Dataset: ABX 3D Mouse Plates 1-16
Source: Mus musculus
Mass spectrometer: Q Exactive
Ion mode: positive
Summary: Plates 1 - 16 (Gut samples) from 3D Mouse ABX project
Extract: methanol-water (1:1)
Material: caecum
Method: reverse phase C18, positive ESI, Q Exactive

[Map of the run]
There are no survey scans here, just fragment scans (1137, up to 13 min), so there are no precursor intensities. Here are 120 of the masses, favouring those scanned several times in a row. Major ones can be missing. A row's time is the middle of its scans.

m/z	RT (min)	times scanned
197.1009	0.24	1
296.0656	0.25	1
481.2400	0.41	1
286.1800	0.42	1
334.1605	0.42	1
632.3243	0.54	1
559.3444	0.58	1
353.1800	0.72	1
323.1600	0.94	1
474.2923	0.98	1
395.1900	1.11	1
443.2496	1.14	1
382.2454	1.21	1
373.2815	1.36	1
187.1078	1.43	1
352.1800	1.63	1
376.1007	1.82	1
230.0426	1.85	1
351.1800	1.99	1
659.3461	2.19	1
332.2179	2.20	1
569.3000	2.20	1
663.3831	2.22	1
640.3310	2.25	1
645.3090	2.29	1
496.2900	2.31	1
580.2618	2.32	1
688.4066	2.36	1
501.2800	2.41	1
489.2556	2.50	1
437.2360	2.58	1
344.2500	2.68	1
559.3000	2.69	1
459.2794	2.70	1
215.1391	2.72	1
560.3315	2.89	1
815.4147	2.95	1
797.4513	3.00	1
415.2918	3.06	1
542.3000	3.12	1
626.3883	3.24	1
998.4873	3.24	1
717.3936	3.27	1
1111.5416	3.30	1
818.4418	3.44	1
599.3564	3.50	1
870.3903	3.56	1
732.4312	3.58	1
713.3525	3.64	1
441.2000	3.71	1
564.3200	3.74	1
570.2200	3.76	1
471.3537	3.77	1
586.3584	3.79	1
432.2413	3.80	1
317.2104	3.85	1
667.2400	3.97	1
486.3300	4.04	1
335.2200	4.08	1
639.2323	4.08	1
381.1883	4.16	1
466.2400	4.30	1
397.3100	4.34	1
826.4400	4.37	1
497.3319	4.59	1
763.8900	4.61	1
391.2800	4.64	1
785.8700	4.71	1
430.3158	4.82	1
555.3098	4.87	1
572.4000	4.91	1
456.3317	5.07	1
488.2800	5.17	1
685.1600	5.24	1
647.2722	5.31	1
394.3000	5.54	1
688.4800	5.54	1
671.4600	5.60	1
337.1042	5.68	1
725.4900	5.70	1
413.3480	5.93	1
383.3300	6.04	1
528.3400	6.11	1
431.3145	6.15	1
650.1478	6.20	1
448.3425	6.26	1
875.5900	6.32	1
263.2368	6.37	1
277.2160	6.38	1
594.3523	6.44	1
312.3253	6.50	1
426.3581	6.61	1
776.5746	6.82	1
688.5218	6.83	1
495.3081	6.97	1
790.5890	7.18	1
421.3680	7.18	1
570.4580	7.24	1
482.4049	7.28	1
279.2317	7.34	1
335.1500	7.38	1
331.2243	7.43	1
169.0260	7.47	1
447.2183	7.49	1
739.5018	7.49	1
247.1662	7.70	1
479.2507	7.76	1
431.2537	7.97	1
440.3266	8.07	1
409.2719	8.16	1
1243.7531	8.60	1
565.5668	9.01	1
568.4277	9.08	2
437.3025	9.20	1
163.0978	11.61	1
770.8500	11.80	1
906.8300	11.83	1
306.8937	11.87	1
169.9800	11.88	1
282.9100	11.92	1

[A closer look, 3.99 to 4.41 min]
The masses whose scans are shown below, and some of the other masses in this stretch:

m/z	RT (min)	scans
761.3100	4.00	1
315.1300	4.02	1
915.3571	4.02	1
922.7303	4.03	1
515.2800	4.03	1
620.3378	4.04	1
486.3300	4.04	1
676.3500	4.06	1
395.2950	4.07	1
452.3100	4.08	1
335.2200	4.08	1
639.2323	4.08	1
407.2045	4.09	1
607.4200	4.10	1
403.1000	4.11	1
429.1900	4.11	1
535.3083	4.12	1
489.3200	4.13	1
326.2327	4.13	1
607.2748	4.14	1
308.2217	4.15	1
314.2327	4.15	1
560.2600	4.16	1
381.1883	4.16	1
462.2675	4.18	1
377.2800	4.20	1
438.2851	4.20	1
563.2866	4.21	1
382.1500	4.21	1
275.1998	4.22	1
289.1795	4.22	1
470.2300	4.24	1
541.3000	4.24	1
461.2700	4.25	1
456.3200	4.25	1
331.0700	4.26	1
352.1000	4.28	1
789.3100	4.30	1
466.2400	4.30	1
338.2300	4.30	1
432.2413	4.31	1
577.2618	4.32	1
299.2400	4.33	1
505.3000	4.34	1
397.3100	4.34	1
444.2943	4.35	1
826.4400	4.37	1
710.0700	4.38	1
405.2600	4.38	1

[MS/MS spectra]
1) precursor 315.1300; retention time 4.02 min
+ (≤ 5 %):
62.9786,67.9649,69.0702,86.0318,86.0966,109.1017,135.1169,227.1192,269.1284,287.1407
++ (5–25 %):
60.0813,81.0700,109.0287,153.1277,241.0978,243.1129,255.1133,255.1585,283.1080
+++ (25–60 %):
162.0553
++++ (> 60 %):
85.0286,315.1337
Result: Small ions: 153.1277 C10H17O+, 109.0287 C6H5O2+, 85.0286 C4H5O2+, 81.0700 C6H9+, 60.0813 C3H10N+. Commonly read as 85.0286 (the acylcarnitine marker), though other structures fit. Formula candidates: C12H19N4O6+, score 0.23.

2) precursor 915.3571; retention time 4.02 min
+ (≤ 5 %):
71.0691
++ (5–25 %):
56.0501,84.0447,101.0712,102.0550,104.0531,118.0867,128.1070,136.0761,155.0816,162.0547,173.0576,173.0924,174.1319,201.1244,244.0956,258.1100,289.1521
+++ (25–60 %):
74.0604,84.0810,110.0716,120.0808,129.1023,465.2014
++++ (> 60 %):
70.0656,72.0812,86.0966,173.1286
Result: Small ions: 173.0924 C7H13N2O3+, 155.0816 C7H11N2O2+, 136.0761 C8H10NO+, 120.0808 C8H10N+, 118.0867 C5H12NO2+, 102.0550 C4H8NO2+, 101.0712 C4H9N2O+, 86.0966 C5H12N+, 84.0810 C5H10N+, 84.0447 C4H6NO+, 74.0604 C3H8NO+, 72.0812 C4H10N+, 70.0656 C4H8N+, 56.0501 C3H6N+. Commonly read as 136.0761 (tyrosine immonium), 120.0808 (phenylalanine immonium), 86.0966 (leucine or isoleucine immonium), though other structures fit.

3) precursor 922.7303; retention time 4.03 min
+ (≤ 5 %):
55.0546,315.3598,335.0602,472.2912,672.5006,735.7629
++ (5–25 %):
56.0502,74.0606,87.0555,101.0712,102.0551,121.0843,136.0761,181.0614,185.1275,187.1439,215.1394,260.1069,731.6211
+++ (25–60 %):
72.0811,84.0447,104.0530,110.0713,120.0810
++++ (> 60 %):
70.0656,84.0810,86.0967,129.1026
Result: Small ions: 136.0761 C8H10NO+, 120.0810 C8H10N+, 110.0713 C5H8N3+, 102.0551 C4H8NO2+, 101.0712 C4H9N2O+, 87.0555 C3H7N2O+, 86.0967 C5H12N+, 84.0810 C5H10N+, 84.0447 C4H6NO+, 74.0606 C3H8NO+, 72.0811 C4H10N+, 70.0656 C4H8N+, 56.0502 C3H6N+. Commonly read as 136.0761 (tyrosine immonium), 120.0810 (phenylalanine immonium), 110.0713 (histidine immonium), though other structures fit.

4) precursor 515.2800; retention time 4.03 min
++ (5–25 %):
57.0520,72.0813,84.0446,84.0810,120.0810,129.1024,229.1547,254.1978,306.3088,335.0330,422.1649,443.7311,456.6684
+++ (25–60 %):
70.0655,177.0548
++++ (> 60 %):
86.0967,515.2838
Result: Small ions: 120.0810 C8H10N+, 86.0967 C5H12N+, 84.0810 C5H10N+, 84.0446 C4H6NO+, 72.0813 C4H10N+, 70.0655 C4H8N+. Commonly read as 120.0810 (phenylalanine immonium), 86.0967 (leucine or isoleucine immonium), 84.0810 (lysine or pipecolate immonium), though other structures fit.

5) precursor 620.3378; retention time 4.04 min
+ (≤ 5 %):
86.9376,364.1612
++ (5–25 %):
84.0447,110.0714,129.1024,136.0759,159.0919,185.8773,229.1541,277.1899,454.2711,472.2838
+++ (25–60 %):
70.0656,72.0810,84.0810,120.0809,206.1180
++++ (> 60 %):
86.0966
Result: Small ions: 159.0919 C10H11N2+, 136.0759 C8H10NO+, 120.0809 C8H10N+, 110.0714 C5H8N3+, 86.0966 C5H12N+, 84.0810 C5H10N+, 84.0447 C4H6NO+, 72.0810 C4H10N+, 70.0656 C4H8N+. Commonly read as 136.0759 (tyrosine immonium), 120.0809 (phenylalanine immonium), 110.0714 (histidine immonium), though other structures fit.

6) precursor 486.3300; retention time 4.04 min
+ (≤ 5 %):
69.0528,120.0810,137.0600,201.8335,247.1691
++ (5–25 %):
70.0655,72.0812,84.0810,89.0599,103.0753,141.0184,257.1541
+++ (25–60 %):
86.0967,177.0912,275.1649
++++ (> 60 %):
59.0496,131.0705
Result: Small ions: 131.0705 C6H11O3+, 89.0599 C4H9O2+, 86.0967 C5H12N+, 84.0810 C5H10N+, 72.0812 C4H10N+, 70.0655 C4H8N+, 59.0496 C3H7O+. Commonly read as 86.0967 (leucine or isoleucine immonium), though other structures fit.

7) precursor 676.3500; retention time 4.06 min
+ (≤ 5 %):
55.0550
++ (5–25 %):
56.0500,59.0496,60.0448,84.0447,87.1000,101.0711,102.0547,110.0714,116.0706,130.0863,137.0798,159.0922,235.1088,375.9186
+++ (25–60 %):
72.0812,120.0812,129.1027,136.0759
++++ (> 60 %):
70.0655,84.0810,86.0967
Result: Small ions: 159.0922 C10H11N2+, 136.0759 C8H10NO+, 120.0812 C8H10N+, 116.0706 C5H10NO2+, 110.0714 C5H8N3+, 102.0547 C4H8NO2+, 101.0711 C4H9N2O+, 86.0967 C5H12N+, 84.0810 C5H10N+, 84.0447 C4H6NO+, 72.0812 C4H10N+, 70.0655 C4H8N+, 60.0448 C2H6NO+, 59.0496 C3H7O+, 56.0500 C3H6N+. Commonly read as 136.0759 (tyrosine immonium), 120.0812 (phenylalanine immonium), 110.0714 (histidine immonium), though other structures fit.

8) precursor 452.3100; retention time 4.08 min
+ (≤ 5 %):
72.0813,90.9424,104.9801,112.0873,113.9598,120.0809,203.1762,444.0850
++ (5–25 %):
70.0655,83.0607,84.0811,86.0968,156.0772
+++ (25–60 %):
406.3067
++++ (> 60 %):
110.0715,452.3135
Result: Tentative composition C24H42N3O5+.
Ranked candidates for C24H41N3O5 [M+H]+:
O=C(O)CCCCCCCCCCCCCCCCC(=O)NC(Cc1cnc[nH]1)C(=O)O (in silico) 0.21
something else 0.79
Fragment ions:
452.3135 = precursor
406.3067 = C23H40N3O3+
203.1762 = C10H23N2O2+
156.0772 = C6H10N3O2+
120.0809 = C8H10N+
112.0873 = C5H10N3+
110.0715 = C5H8N3+
86.0968 = C5H12N+
84.0811 = C5H10N+
83.0607 = C4H7N2+
72.0813 = C4H10N+
70.0655 = C4H8N+

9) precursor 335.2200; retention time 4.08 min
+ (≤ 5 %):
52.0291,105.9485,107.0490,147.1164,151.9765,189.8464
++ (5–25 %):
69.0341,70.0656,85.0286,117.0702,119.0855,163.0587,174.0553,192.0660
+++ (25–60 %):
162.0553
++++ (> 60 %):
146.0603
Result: Tentative composition C20H31O4+. A better scan would help confirm this. Some main peaks are unassigned, so the spectrum may be mixed.

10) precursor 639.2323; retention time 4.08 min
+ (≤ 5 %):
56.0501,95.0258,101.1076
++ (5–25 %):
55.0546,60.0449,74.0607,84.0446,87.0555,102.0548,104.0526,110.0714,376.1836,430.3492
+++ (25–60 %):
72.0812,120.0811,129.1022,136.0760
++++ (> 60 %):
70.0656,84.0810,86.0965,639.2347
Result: Small ions: 136.0760 C8H10NO+, 120.0811 C8H10N+, 110.0714 C5H8N3+, 102.0548 C4H8NO2+, 87.0555 C3H7N2O+, 86.0965 C5H12N+, 84.0810 C5H10N+, 84.0446 C4H6NO+, 74.0607 C3H8NO+, 72.0812 C4H10N+, 70.0656 C4H8N+, 60.0449 C2H6NO+, 55.0546 C4H7+. Commonly read as 136.0760 (tyrosine immonium), 120.0811 (phenylalanine immonium), 110.0714 (histidine immonium), though other structures fit.

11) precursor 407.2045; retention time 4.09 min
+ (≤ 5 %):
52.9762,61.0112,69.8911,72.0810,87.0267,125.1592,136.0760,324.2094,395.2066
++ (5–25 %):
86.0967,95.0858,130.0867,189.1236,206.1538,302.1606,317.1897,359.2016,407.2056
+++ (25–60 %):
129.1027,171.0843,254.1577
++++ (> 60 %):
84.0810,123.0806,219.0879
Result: C18H35N2O4S2+; most likely C18H34N2O4S2 as [M+H]+. No structure assigned. Class: Carboxylic acids and derivatives.
Ranked candidates for C18H34N2O4S2 [M+H]+:
CSCCC(CCCCC(=O)NCCCCC(NC(C)=O)C(=O)O)SC (in silico) 0.12
something else 0.88
Fragment ions:
407.2056 = precursor
359.2016 = C17H31N2O4S+
317.1897 = C15H29N2O3S+
302.1606 = C15H28NOS2+
254.1577 = C14H24NOS+
219.0879 = C10H19OS2+
206.1538 = C13H20NO+
189.1236 = C8H17N2O3+
171.0843 = C9H15OS+
130.0867 = C6H12NO2+
123.0806 = C8H11O+
95.0858 = C7H11+
86.0967 = C5H12N+
84.0810 = C5H10N+

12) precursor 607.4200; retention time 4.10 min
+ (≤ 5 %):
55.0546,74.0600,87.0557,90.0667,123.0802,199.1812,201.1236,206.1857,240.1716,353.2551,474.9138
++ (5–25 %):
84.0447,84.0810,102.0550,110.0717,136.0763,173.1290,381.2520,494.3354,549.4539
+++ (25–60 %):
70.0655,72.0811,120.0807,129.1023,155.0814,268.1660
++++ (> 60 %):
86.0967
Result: Small ions: 136.0763 C8H10NO+, 120.0807 C8H10N+, 102.0550 C4H8NO2+, 86.0967 C5H12N+, 84.0810 C5H10N+, 84.0447 C4H6NO+, 72.0811 C4H10N+, 70.0655 C4H8N+. Commonly read as 120.0807 (phenylalanine immonium), 86.0967 (leucine or isoleucine immonium), 84.0810 (lysine or pipecolate immonium), though other structures fit.

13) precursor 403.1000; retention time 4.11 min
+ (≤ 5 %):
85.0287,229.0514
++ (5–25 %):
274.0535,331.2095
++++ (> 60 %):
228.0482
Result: Not annotated.

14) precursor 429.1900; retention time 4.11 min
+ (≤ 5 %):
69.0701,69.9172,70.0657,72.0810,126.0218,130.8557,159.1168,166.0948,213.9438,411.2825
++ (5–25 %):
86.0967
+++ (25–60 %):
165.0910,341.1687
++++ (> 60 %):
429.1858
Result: Small ions: 159.1168 C12H15+, 86.0967 C5H12N+, 72.0810 C4H10N+, 70.0657 C4H8N+, 69.0701 C5H9+. Commonly read as 86.0967 (leucine or isoleucine immonium), 70.0657 (proline immonium), though other structures fit.

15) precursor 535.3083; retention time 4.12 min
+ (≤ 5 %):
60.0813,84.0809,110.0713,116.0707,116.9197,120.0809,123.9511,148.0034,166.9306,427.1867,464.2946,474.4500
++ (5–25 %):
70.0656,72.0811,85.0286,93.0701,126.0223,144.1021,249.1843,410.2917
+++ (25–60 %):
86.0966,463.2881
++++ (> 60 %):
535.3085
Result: Small ions: 144.1021 C7H14NO2+, 120.0809 C8H10N+, 116.0707 C5H10NO2+, 110.0713 C5H8N3+, 93.0701 C7H9+, 86.0966 C5H12N+, 85.0286 C4H5O2+, 84.0809 C5H10N+, 72.0811 C4H10N+, 70.0656 C4H8N+, 60.0813 C3H10N+. Commonly read as 86.0966 (leucine or isoleucine immonium), 70.0656 (proline immonium), though other structures fit.

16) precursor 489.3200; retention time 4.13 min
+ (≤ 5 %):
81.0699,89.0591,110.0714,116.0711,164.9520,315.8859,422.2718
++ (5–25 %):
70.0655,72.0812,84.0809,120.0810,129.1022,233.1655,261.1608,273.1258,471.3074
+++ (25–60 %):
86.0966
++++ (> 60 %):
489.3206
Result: Small ions: 120.0810 C8H10N+, 116.0711 C5H10NO2+, 110.0714 C5H8N3+, 89.0591 C4H9O2+, 86.0966 C5H12N+, 84.0809 C5H10N+, 81.0699 C6H9+, 72.0812 C4H10N+, 70.0655 C4H8N+. Commonly read as 120.0810 (phenylalanine immonium), 86.0966 (leucine or isoleucine immonium), 70.0655 (proline immonium), though other structures fit.

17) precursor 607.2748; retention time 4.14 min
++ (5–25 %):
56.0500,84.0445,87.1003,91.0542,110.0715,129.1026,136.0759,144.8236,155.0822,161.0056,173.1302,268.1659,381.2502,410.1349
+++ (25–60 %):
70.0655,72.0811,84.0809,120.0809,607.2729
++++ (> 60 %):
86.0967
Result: Tentative composition C30H40N4NaO8+. This ion alone may not settle the call.
Fragment ions:
607.2729 = precursor
268.1659 = C13H22N3O3+
161.0056 = C3H6NaO6+
155.0822 = C7H11N2O2+
136.0759 = C8H10NO+
120.0809 = C8H10N+
110.0715 = C5H8N3+
91.0542 = C7H7+
86.0967 = C5H12N+
84.0809 = C5H10N+
84.0445 = C4H6NO+
72.0811 = C4H10N+
70.0655 = C4H8N+
56.0500 = C3H6N+

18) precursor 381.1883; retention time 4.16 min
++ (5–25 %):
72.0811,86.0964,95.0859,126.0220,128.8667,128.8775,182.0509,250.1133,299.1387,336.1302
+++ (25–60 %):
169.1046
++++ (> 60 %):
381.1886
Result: C17H26FN6OS+ fits the precursor's mass; [M+H]+ of C17H25FN6OS. Structure not assigned.
Fragment ions:
381.1886 = precursor
336.1302 = C15H19FN5OS+
169.1046 = C10H17S+
95.0859 = C7H11+
86.0964 = C5H12N+
72.0811 = C4H10N+

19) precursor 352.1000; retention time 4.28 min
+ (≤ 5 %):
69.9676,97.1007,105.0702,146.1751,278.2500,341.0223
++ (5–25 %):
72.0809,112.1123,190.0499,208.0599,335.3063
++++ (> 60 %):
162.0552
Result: Formula candidates: C14H19NNaO8+, score 0.53. The first would be C14H19NO8 as [M+Na]+. Under C14H19NNaO8+: fragment formulas: 208.0599 C10H10NO4+, 190.0499 C10H8NO3+, 162.0552 C9H8NO2+, 112.1123 C7H14N+, 72.0809 C4H10N+.

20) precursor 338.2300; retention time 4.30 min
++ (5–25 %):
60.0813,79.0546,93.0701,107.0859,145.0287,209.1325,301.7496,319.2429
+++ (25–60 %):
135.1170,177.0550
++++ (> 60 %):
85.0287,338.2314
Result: Composition C19H32NO4+; not identified further.
Fragment ions:
338.2314 = precursor
209.1325 = C16H17+
177.0550 = C10H9O3+
145.0287 = C9H5O2+
135.1170 = C10H15+
107.0859 = C8H11+
93.0701 = C7H9+
85.0287 = C4H5O2+
79.0546 = C6H7+
60.0813 = C3H10N+

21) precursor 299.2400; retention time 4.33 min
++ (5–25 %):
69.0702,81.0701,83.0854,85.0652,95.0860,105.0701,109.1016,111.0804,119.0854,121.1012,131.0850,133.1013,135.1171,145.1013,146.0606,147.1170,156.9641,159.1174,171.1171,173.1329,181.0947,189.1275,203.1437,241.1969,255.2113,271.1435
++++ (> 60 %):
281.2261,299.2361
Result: Small ions: 109.1016 C8H13+, 95.0860 C7H11+, 85.0652 C5H9O+, 83.0854 C6H11+, 81.0701 C6H9+, 69.0702 C5H9+.

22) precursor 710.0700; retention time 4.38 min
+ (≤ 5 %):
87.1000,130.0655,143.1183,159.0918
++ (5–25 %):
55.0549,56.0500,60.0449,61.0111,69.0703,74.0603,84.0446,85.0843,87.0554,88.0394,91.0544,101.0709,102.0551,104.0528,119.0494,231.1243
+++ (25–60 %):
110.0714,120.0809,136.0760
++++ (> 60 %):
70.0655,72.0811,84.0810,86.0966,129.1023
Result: Small ions: 136.0760 C8H10NO+, 120.0809 C8H10N+, 110.0714 C5H8N3+, 102.0551 C4H8NO2+, 101.0709 C4H9N2O+, 91.0544 C7H7+, 88.0394 C3H6NO2+, 87.0554 C3H7N2O+, 86.0966 C5H12N+, 84.0810 C5H10N+, 84.0446 C4H6NO+, 74.0603 C3H8NO+, 72.0811 C4H10N+, 70.0655 C4H8N+, 69.0703 C5H9+, 60.0449 C2H6NO+, 56.0500 C3H6N+, 55.0549 C4H7+. Commonly read as 136.0760 (tyrosine immonium), 120.0809 (phenylalanine immonium), 110.0714 (histidine immonium), though other structures fit.

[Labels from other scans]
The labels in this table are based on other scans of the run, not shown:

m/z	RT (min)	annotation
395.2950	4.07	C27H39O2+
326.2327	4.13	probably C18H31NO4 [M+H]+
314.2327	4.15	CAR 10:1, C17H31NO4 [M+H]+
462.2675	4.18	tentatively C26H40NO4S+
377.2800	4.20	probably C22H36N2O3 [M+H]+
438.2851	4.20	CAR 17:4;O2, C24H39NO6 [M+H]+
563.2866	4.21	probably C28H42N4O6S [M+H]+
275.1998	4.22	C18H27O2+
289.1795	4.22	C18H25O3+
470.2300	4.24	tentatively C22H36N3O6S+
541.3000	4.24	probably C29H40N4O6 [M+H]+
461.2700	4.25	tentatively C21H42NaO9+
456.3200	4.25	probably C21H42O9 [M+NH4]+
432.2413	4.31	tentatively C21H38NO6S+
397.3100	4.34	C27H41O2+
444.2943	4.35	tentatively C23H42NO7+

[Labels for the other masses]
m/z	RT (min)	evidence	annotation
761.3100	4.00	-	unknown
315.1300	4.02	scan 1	unknown
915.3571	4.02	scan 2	unknown
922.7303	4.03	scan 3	unknown
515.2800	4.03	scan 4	unknown
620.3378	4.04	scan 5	unknown
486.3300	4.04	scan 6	unknown
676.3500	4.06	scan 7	unknown
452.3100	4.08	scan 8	tentatively C24H42N3O5+
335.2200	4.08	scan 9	tentatively C20H31O4+ (the spectrum may be mixed)
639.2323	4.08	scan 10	unknown
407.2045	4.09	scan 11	probably C18H34N2O4S2 [M+H]+
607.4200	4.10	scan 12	unknown
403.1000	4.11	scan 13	unknown
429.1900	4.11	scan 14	unknown
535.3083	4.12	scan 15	unknown
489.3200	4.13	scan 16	unknown
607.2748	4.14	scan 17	tentatively C30H40N4NaO8+
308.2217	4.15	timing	probably [M+H-H2O]+ of the molecule that gives 326.2327 (C18H31NO4)
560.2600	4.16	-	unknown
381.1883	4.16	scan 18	probably C17H25FN6OS [M+H]+
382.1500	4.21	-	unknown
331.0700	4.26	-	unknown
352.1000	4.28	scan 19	unknown
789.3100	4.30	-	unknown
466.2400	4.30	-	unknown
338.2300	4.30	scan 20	C19H32NO4+
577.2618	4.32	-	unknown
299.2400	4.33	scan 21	unknown
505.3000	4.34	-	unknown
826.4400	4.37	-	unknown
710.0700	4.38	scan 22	unknown
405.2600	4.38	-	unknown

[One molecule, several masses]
- At 4.13 min, 2 masses probably come from one molecule, C18H31NO4: 326.2327 [M+H]+ and 308.2217 [M+H-H2O]+.